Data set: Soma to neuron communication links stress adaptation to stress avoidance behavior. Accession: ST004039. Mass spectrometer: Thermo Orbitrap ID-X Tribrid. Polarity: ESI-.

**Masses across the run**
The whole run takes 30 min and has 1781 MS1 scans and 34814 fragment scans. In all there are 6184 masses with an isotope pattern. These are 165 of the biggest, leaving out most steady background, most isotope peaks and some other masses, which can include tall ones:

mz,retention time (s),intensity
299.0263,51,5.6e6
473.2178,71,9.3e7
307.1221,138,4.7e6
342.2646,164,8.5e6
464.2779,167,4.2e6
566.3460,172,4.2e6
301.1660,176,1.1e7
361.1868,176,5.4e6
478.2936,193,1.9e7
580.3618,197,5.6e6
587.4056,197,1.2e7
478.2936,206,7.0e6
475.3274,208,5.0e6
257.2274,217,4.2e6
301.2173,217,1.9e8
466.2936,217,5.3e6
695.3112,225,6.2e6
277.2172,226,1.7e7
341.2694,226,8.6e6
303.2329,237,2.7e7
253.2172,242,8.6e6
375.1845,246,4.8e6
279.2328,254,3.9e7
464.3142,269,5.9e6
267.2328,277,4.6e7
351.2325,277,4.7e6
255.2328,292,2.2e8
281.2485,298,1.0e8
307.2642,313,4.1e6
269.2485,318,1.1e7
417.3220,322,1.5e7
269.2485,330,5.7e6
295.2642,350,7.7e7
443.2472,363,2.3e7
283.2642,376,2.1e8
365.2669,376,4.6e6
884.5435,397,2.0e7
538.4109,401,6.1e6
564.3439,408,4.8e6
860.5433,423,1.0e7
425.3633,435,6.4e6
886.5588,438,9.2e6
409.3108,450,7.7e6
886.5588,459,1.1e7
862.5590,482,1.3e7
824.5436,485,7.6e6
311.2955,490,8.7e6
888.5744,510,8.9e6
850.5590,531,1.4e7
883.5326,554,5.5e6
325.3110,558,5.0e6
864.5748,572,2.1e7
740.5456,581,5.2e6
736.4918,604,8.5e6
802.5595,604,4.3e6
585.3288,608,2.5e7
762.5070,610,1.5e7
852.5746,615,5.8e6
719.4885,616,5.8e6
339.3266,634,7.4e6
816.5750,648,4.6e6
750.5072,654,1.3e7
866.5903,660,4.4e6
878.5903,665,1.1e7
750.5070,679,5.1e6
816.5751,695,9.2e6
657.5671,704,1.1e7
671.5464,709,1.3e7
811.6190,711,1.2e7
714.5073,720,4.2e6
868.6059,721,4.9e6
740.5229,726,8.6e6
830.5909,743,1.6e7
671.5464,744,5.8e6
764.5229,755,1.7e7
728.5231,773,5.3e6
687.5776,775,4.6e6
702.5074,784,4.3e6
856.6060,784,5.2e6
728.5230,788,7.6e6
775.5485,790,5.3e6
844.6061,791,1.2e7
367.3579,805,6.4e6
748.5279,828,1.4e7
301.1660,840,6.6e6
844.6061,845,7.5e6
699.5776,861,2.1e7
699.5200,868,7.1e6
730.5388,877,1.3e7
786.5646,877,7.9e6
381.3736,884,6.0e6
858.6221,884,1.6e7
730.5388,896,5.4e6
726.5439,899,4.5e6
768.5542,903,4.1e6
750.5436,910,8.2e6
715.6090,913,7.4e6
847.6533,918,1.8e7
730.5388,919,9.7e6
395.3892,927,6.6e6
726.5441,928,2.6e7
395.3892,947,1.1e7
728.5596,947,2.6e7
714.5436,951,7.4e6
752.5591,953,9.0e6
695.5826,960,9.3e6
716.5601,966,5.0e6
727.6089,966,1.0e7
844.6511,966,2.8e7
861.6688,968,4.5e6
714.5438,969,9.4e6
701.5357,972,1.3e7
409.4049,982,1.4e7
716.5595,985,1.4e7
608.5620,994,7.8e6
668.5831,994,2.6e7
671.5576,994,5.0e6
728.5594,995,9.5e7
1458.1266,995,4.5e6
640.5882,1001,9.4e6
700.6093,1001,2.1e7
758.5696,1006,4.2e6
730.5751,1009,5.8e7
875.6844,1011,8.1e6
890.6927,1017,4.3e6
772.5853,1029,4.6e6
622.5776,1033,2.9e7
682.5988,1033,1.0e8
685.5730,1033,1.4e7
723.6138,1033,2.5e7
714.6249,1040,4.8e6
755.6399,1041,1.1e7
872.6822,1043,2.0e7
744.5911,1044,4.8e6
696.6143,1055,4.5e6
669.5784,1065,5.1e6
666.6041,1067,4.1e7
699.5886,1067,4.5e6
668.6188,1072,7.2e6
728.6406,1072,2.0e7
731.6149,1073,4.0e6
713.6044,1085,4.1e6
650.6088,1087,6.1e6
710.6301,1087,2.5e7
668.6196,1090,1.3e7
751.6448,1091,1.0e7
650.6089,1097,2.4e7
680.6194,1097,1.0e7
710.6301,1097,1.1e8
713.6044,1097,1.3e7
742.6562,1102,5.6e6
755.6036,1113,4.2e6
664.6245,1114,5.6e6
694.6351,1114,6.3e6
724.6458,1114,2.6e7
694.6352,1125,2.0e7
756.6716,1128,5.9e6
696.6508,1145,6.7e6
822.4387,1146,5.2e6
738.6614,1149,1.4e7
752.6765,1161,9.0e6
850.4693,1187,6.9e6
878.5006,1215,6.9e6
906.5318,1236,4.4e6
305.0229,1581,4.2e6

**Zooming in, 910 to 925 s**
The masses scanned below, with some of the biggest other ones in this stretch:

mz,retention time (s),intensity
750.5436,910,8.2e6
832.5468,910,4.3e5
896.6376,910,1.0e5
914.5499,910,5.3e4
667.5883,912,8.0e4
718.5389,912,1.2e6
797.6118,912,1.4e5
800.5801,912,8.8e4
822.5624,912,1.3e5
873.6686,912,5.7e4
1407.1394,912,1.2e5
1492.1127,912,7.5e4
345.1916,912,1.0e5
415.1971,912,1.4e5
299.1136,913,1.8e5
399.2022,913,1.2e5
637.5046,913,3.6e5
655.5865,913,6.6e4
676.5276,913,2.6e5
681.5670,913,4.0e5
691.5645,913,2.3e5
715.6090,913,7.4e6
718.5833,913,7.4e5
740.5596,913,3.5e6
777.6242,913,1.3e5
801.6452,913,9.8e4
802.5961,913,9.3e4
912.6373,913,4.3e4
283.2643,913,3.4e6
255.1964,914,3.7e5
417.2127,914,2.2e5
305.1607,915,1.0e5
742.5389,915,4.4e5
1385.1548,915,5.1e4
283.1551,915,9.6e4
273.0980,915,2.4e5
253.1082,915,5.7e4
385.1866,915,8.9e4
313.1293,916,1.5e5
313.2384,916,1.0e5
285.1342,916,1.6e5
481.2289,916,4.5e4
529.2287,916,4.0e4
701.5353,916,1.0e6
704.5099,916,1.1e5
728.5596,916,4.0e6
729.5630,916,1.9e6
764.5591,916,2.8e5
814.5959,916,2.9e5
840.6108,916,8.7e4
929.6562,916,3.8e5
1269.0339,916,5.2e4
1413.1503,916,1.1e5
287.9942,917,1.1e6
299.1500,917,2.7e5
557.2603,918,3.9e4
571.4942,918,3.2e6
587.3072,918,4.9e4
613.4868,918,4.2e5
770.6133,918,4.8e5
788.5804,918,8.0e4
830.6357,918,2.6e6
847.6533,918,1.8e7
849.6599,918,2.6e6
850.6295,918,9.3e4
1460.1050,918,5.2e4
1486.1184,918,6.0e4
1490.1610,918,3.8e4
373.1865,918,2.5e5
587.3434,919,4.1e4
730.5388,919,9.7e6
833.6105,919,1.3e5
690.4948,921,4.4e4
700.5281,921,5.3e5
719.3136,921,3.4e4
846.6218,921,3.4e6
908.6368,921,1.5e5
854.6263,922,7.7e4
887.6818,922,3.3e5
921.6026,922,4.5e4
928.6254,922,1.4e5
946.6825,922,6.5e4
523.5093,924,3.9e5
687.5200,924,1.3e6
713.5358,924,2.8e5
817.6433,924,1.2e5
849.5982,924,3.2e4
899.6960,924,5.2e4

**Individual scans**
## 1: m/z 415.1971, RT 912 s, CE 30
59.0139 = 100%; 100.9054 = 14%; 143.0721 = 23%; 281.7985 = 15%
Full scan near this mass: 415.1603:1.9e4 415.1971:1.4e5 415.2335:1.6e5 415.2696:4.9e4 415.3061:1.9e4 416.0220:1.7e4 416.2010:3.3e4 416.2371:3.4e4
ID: The ion is C20H31O9-. A better scan would help confirm this. The spectrum may be mixed.
Peak formulas, by exact mass:
59.0139 = C2H3O2-
143.0721 = C7H11O3-

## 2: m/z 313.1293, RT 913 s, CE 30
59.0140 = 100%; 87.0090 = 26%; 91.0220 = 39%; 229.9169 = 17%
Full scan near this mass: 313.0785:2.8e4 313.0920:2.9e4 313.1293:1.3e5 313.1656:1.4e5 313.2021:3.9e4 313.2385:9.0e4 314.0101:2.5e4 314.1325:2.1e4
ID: Tentative composition C15H21O7-. A better scan would help confirm this. The spectrum may be mixed.
Peak formulas, by exact mass:
59.0140 = C2H3O2-
87.0090 = C3H3O3-

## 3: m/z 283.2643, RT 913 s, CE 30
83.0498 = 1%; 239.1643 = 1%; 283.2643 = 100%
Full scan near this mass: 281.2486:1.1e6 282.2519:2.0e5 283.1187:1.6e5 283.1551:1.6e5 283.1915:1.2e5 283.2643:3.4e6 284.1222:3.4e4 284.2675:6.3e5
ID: The ion is C18H35O2-. A better scan would help confirm this.
Peak formulas, by exact mass:
83.0498 = C5H7O-
283.2643 = precursor

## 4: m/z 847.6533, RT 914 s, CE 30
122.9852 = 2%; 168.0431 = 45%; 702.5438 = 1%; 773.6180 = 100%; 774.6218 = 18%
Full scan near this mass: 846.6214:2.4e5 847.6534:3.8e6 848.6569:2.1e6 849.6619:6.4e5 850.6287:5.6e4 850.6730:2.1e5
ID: Likely the lipid SM 39:1;O3 (C44H89N2O7P, [M+CH3COO]-).
Peak formulas, by exact mass:
168.0431 = C4H11NO4P-
773.6180 = C43H86N2O7P- loss of C3H6O2

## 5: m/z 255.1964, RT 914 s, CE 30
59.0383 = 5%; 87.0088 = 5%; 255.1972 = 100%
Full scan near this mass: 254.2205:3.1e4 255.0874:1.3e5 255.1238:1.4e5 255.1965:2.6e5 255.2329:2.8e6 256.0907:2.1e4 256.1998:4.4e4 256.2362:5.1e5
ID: The ion is C15H27O3-. A better scan would help confirm this. The spectrum may be mixed.

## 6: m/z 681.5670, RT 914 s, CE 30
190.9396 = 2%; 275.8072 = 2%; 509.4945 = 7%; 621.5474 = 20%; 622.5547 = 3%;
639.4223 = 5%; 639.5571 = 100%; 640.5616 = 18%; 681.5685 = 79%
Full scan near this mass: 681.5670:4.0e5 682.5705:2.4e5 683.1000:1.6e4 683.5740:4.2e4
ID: The ion is C41H77O7-.
Peak formulas, by exact mass:
509.4945 = C33H65O3-
621.5474 = C39H73O5- loss of C2H4O2
639.5571 = C39H75O6- loss of C2H2O
681.5685 = precursor

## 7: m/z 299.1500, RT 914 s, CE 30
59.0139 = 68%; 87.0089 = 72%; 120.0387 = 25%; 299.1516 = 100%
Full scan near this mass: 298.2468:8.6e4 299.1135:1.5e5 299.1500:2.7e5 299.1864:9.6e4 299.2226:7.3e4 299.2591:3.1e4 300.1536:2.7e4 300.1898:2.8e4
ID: The ion is C15H23O6-. A better scan would help confirm this. The spectrum may be mixed.
Peak formulas, by exact mass:
59.0139 = C2H3O2-
87.0089 = C3H3O3-
299.1516 = precursor

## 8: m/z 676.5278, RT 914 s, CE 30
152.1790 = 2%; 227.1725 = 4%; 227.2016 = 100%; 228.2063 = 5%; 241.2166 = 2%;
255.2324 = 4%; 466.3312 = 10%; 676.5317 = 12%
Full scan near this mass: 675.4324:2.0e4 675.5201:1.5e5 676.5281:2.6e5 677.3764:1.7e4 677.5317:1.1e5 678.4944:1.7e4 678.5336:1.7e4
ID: The ion is C37H75NO7P-. Class: Glycerophospholipids.
Peak formulas, by exact mass:
227.2016 = C14H27O2-
466.3312 = C23H49NO6P-
676.5317 = precursor

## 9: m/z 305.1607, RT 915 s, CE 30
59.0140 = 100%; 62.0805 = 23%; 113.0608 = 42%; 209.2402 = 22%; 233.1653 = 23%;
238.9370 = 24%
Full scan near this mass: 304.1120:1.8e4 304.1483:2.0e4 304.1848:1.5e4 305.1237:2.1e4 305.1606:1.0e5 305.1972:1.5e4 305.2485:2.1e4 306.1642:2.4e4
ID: The ion is C14H25O7-. A better scan would help confirm this.
Peak formulas, by exact mass:
59.0140 = C2H3O2-
113.0608 = C6H9O2-

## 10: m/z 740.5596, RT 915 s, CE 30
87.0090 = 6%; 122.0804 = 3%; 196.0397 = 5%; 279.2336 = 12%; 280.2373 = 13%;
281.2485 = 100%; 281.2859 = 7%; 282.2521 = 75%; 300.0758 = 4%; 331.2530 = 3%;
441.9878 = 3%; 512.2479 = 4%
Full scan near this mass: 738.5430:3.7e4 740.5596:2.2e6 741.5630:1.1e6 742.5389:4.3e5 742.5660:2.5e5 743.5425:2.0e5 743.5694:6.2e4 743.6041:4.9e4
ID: Likely the lipid PC O-34:3 (C42H80NO7P, [M-H]-).
Peak formulas, by exact mass:
87.0090 = C3H3O3-
279.2336 = C18H31O2-
281.2485 = C18H33O2-
281.2859 = C19H37O-

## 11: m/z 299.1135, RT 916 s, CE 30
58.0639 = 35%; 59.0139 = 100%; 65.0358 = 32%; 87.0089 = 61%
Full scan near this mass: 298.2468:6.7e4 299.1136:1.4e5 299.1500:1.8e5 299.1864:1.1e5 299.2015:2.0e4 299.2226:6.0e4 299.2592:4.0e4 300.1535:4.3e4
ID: Tentative composition C14H19O7-. The spectrum may be mixed.
Peak formulas, by exact mass:
59.0139 = C2H3O2-
87.0089 = C3H3O3-

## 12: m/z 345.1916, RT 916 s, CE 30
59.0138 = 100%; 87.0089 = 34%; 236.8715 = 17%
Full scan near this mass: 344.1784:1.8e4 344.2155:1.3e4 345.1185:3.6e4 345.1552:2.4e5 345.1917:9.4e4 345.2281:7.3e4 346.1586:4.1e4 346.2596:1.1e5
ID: Tentative composition C17H29O7-. The spectrum may be mixed.
Peak formulas, by exact mass:
59.0138 = C2H3O2-
87.0089 = C3H3O3-

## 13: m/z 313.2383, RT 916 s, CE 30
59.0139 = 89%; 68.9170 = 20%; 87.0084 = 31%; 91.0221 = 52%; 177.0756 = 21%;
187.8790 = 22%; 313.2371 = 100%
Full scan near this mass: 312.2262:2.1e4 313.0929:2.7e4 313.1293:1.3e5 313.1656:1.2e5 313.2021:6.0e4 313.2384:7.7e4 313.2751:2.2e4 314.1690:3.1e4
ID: The ion is C18H33O4-. A better scan would help confirm this. The spectrum may be mixed.
Peak formulas, by exact mass:
59.0139 = C2H3O2-
87.0084 = C3H3O3-
313.2371 = precursor

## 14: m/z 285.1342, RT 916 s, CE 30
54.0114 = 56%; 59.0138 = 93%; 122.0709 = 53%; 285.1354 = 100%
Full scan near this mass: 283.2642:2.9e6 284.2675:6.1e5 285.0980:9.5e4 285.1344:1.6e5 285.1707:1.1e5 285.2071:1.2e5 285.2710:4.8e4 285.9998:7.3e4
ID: Tentative composition C14H21O6-. A better scan would help confirm this. The spectrum may be mixed.
Peak formulas, by exact mass:
59.0138 = C2H3O2-
285.1354 = precursor

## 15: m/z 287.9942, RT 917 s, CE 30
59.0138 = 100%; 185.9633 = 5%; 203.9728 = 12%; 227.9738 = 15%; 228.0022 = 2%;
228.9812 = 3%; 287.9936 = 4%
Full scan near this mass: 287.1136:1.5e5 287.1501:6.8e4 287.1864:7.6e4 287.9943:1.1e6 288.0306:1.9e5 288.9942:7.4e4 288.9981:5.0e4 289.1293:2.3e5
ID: Neutral losses: C2H4O2 to 227.9738. Candidate ion formulas, none certain: C8H8N3O5P2-, score 0.55; C6H11NO8PS-, score 0.13. The first would be C8H9N3O5P2 as [M-H]-. If C8H8N3O5P2-: assigned product ions: 227.9738 C6H4N3O3P2-, 203.9728 C4H4N3O3P2-, 59.0138 C2H3O2-.

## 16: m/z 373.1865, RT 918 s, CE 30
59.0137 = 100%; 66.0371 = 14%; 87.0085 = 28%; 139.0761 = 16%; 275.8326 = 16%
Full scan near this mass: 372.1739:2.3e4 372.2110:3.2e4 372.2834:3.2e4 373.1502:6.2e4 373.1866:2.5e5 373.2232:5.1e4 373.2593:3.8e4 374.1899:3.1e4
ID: Tentative composition C18H29O8-.
Peak formulas, by exact mass:
59.0137 = C2H3O2-
87.0085 = C3H3O3-
139.0761 = C8H11O2-

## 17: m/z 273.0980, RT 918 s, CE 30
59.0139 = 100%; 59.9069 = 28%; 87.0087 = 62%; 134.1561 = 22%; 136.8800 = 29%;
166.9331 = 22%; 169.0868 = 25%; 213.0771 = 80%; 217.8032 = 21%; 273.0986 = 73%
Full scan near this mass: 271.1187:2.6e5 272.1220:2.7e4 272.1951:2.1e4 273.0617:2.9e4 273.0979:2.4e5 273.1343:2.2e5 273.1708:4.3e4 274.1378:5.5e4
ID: The ion is C12H17O7-.
Peak formulas, by exact mass:
59.0139 = C2H3O2-
87.0087 = C3H3O3-
169.0868 = C9H13O3-
213.0771 = C10H13O5- loss of C2H4O2
273.0986 = precursor

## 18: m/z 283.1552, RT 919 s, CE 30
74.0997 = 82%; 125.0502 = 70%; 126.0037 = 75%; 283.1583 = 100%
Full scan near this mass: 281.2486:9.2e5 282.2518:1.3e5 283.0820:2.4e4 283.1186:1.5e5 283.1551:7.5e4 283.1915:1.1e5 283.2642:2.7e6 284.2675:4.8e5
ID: The ion is C15H23O5-. A better scan would help confirm this. The spectrum may be mixed.

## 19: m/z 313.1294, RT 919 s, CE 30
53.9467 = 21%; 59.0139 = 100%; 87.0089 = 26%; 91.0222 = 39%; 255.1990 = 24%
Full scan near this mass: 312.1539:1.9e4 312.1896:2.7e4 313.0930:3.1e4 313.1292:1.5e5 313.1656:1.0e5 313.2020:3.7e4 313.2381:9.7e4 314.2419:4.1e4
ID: Tentative composition C15H21O7-. A better scan would help confirm this. The spectrum may be mixed.
Peak formulas, by exact mass:
59.0139 = C2H3O2-
87.0089 = C3H3O3-

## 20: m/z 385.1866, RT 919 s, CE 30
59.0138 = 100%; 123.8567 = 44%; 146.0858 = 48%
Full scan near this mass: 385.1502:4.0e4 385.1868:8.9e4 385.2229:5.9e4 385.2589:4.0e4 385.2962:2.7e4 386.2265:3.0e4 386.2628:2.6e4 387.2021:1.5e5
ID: Tentative composition C19H29O8-. A better scan would help confirm this. The spectrum may be mixed.
Peak formulas, by exact mass:
59.0138 = C2H3O2-

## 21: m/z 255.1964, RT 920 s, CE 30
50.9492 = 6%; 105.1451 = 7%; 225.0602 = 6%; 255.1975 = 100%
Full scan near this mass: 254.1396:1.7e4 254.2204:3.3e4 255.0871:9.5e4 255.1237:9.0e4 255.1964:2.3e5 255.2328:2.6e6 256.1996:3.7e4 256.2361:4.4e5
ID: The ion is C15H27O3-. A better scan would help confirm this. The spectrum may be mixed.

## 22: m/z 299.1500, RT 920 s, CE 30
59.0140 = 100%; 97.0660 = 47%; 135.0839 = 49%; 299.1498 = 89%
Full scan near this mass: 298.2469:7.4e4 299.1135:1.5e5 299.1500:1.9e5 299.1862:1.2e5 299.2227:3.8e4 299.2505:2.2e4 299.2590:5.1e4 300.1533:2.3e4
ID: Tentative composition C15H23O6-. Another ion of the same compound would help confirm this. The spectrum may be mixed.
Peak formulas, by exact mass:
59.0140 = C2H3O2-
97.0660 = C6H9O-
299.1498 = precursor

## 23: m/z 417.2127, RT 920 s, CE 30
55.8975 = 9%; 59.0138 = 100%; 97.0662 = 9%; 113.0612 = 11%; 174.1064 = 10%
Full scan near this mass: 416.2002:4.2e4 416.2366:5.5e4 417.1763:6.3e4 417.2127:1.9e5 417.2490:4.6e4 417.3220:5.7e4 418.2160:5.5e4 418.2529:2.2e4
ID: Tentative composition C20H33O9-.
Peak formulas, by exact mass:
59.0138 = C2H3O2-
97.0662 = C6H9O-
113.0612 = C6H9O2-

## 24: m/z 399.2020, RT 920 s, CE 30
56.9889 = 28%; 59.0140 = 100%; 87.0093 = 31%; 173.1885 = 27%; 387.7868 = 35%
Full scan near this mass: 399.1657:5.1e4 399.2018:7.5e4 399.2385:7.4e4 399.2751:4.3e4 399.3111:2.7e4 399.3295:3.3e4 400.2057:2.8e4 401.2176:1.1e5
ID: The ion is C20H31O8-.
Peak formulas, by exact mass:
59.0140 = C2H3O2-
87.0093 = C3H3O3-

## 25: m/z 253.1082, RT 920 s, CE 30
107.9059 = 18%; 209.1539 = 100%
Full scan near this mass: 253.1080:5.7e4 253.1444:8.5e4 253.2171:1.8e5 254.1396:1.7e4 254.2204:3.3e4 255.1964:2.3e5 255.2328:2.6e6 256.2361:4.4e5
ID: Tentative composition C13H17O5-. Another ion of the same compound would help confirm this. The spectrum may be mixed.

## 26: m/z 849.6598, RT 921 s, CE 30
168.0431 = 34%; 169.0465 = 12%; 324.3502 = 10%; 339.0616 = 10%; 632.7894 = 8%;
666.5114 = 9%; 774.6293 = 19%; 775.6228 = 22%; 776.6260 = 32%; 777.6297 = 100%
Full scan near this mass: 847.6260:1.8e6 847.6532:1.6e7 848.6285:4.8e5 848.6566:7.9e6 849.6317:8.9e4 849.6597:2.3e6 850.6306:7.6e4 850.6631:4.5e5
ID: Tentative composition C46H92N2O9P-. The selected precursor is its M+2 isotope peak.

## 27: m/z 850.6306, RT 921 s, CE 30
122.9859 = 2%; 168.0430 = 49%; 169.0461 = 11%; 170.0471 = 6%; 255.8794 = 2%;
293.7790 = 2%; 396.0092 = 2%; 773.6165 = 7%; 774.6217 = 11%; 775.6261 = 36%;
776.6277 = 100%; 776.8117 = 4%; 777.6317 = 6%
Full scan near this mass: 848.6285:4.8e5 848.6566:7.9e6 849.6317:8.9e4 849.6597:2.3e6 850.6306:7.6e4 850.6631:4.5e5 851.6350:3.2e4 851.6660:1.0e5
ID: Elutes with scan 4, and the two masses fit one molecule, C44H89N2O7P, as [M+CH3COO]- there and [M+NO3]- here. From this scan alone: Tentative composition C49H89NO8P-. Another ion of the same compound would help confirm this. The spectrum may be mixed.

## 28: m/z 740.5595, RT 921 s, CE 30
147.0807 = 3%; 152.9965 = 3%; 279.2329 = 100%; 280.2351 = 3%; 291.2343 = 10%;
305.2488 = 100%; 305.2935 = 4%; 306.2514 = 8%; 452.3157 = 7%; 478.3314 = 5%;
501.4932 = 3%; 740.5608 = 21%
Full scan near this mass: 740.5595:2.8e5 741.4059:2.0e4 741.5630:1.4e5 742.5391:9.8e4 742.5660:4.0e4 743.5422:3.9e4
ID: Likely formula C42H80NO7P ([M-H]-, ion C42H79NO7P-).
Peak formulas, by exact mass:
279.2329 = C18H31O2-
305.2488 = C20H33O2-
452.3157 = C22H47NO6P-
478.3314 = C24H49NO6P-
740.5608 = precursor

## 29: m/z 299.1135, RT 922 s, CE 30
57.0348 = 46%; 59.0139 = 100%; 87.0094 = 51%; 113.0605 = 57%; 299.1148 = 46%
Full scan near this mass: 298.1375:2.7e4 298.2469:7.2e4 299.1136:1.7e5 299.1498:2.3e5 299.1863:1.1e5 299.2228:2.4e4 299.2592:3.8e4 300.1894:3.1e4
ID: The ion is C14H19O7-.
Peak formulas, by exact mass:
57.0348 = C3H5O-
59.0139 = C2H3O2-
87.0094 = C3H3O3-
113.0605 = C6H9O2-
299.1148 = precursor

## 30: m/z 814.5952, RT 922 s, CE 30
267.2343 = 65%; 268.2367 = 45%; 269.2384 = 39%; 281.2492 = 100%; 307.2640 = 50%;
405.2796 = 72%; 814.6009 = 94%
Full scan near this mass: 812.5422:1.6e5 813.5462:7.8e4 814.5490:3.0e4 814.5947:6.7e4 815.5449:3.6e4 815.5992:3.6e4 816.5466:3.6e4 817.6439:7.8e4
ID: Likely formula C44H84NO7P ([M+HCOO]-, ion C45H85NO9P-). A better scan would help confirm this.
Peak formulas, by exact mass:
281.2492 = C18H33O2-
307.2640 = C20H35O2-
405.2796 = C28H37O2-
814.6009 = precursor

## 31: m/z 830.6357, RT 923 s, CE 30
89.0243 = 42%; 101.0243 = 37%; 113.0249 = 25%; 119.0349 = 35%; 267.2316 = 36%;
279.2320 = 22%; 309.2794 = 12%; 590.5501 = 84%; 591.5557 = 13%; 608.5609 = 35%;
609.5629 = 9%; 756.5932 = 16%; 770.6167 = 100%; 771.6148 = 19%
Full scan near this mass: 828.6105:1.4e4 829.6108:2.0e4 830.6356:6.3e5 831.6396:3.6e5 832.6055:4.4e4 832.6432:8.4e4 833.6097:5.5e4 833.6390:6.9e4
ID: Likely formula C44H85NO9 ([M+CH3COO]-, ion C46H88NO11-).
Peak formulas, by exact mass:
89.0243 = C3H5O3-
101.0243 = C4H5O3-
113.0249 = C5H5O3-
119.0349 = C4H7O4-
279.2320 = C18H31O2-
309.2794 = C20H37O2-
590.5501 = C38H72NO3-
608.5609 = C38H74NO4-
770.6167 = C44H84NO9- loss of C2H4O2

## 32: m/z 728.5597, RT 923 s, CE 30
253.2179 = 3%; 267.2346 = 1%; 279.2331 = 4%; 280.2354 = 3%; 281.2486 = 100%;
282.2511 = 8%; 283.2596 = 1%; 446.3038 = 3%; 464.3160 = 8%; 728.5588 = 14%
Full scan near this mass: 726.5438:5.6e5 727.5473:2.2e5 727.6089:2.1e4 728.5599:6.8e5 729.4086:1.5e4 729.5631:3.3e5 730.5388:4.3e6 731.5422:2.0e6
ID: Likely formula C41H80NO7P ([M-H]-, ion C41H79NO7P-). Class: Glycerophospholipids.
Peak formulas, by exact mass:
279.2331 = C18H31O2-
281.2486 = C18H33O2-
464.3160 = C23H47NO6P-
728.5588 = precursor

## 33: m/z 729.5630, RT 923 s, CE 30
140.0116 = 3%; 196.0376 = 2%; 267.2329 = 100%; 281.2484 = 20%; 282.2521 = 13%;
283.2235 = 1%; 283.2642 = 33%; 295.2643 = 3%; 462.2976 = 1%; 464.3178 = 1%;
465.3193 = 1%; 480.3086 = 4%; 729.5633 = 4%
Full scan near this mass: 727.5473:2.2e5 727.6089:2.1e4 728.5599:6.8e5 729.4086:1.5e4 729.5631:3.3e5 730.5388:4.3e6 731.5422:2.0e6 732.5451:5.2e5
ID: Likely the lipid PE O-36:2 (C41H80NO7P, [M-H]-). The selected precursor is its M+1 isotope peak.

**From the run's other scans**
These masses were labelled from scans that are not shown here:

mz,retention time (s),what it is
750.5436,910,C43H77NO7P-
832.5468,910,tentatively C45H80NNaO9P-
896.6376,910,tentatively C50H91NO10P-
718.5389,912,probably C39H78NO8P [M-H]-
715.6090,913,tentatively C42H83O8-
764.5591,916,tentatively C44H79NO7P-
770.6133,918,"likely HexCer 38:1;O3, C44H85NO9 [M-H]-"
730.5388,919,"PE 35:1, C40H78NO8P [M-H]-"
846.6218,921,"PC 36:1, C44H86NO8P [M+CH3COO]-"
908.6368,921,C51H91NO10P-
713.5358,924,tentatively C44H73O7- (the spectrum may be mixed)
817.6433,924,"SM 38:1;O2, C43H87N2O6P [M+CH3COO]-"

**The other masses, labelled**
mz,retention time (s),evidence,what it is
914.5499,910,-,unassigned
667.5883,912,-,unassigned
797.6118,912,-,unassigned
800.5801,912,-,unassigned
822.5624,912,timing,probably [M-H+CH3COONa]- of the molecule that gives 740.5596 (likely PC O-34:3)
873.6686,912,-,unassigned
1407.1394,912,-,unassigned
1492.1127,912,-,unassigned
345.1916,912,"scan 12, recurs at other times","tentatively C17H29O7- (the spectrum may be mixed) (perhaps background, or a peak's tail)"
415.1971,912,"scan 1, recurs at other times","probably C20H31O9- (the spectrum may be mixed) (perhaps background, or a peak's tail)"
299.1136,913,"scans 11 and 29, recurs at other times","tentatively C14H19O7- (the spectrum may be mixed) (perhaps background, or a peak's tail)"
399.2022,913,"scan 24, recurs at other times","C20H31O8- (perhaps background, or a peak's tail)"
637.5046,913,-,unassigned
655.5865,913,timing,probably [M-H]- of the molecule that gives 715.6090 (tentatively C40H80O6)
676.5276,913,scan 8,C37H75NO7P-
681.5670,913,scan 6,C41H77O7-
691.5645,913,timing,probably [M+Cl]- of the molecule that gives 715.6090 (tentatively C40H80O6)
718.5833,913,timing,probably [M+NO3]- of the molecule that gives 715.6090 (tentatively C40H80O6)
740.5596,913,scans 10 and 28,"likely PC O-34:3, C42H80NO7P [M-H]-"
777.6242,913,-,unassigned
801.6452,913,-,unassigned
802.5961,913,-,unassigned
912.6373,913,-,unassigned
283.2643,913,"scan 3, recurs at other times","probably C18H35O2- (perhaps background, or a peak's tail)"
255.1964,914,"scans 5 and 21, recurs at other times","probably C15H27O3- (the spectrum may be mixed) (perhaps background, or a peak's tail)"
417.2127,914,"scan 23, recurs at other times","tentatively C20H33O9- (perhaps background, or a peak's tail)"
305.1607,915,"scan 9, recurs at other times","probably C14H25O7- (perhaps background, or a peak's tail)"
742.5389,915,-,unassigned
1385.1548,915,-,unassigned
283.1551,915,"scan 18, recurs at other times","probably C15H23O5- (the spectrum may be mixed) (perhaps background, or a peak's tail)"
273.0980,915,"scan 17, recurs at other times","C12H17O7- (perhaps background, or a peak's tail)"
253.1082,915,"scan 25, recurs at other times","tentatively C13H17O5- (the spectrum may be mixed) (perhaps background, or a peak's tail)"
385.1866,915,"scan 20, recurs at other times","tentatively C19H29O8- (the spectrum may be mixed) (perhaps background, or a peak's tail)"
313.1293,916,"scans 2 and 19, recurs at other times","tentatively C15H21O7- (the spectrum may be mixed) (perhaps background, or a peak's tail)"
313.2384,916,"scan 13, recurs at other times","probably C18H33O4- (the spectrum may be mixed) (perhaps background, or a peak's tail)"
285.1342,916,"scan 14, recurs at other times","tentatively C14H21O6- (the spectrum may be mixed) (perhaps background, or a peak's tail)"
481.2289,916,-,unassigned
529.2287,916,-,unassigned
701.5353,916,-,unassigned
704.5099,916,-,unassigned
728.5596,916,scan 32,probably C41H80NO7P [M-H]-
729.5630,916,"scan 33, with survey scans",probably an isotope peak of 728.5596
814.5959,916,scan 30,probably C44H84NO7P [M+HCOO]-
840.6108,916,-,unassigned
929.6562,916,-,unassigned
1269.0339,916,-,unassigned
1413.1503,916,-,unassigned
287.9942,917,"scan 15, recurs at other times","unassigned (perhaps background, or a peak's tail)"
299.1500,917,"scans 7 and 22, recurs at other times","probably C15H23O6- (the spectrum may be mixed) (perhaps background, or a peak's tail)"
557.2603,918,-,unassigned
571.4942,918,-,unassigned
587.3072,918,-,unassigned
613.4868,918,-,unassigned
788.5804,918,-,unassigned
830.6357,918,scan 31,probably C44H85NO9 [M+CH3COO]-
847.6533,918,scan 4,"likely SM 39:1;O3, C44H89N2O7P [M+CH3COO]-"
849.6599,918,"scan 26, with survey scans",probably an isotope peak of 847.6533
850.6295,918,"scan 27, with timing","tentatively C49H89NO8P- (the spectrum may be mixed), though it may just be [M+NO3]- of the molecule that gives 847.6533 (likely SM 39:1;O3)"
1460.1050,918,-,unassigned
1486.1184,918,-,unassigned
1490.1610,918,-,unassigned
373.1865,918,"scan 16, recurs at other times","tentatively C18H29O8- (perhaps background, or a peak's tail)"
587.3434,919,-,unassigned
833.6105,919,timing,probably [M+NO3]- of the molecule that gives 770.6133 (likely HexCer 38:1;O3)
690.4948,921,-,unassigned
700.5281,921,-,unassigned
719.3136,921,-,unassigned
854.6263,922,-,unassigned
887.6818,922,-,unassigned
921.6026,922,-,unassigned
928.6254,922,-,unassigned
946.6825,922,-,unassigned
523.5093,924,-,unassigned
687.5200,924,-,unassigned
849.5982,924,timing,probably [M+NO3]- of the molecule that gives 846.6218 (PC 36:1)
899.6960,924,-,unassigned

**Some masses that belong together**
- At 913 s, 2 masses probably come from one molecule, likely PC O-34:3 (C42H80NO7P): 740.5596 [M-H]- and 822.5624 [M-H+CH3COONa]-.
- At 913 s, 4 masses probably come from one molecule, C40H80O6: 715.6090 [M+CH3COO]-, 655.5865 [M-H]-, 691.5645 [M+Cl]- and 718.5833 [M+NO3]-.
- At 918 s, 2 masses probably come from one molecule, likely HexCer 38:1;O3 (C44H85NO9): 770.6133 [M-H]- and 833.6105 [M+NO3]-.
- At 921 s, 2 masses probably come from one molecule, PC 36:1 (C44H86NO8P): 846.6218 [M+CH3COO]- and 849.5982 [M+NO3]-.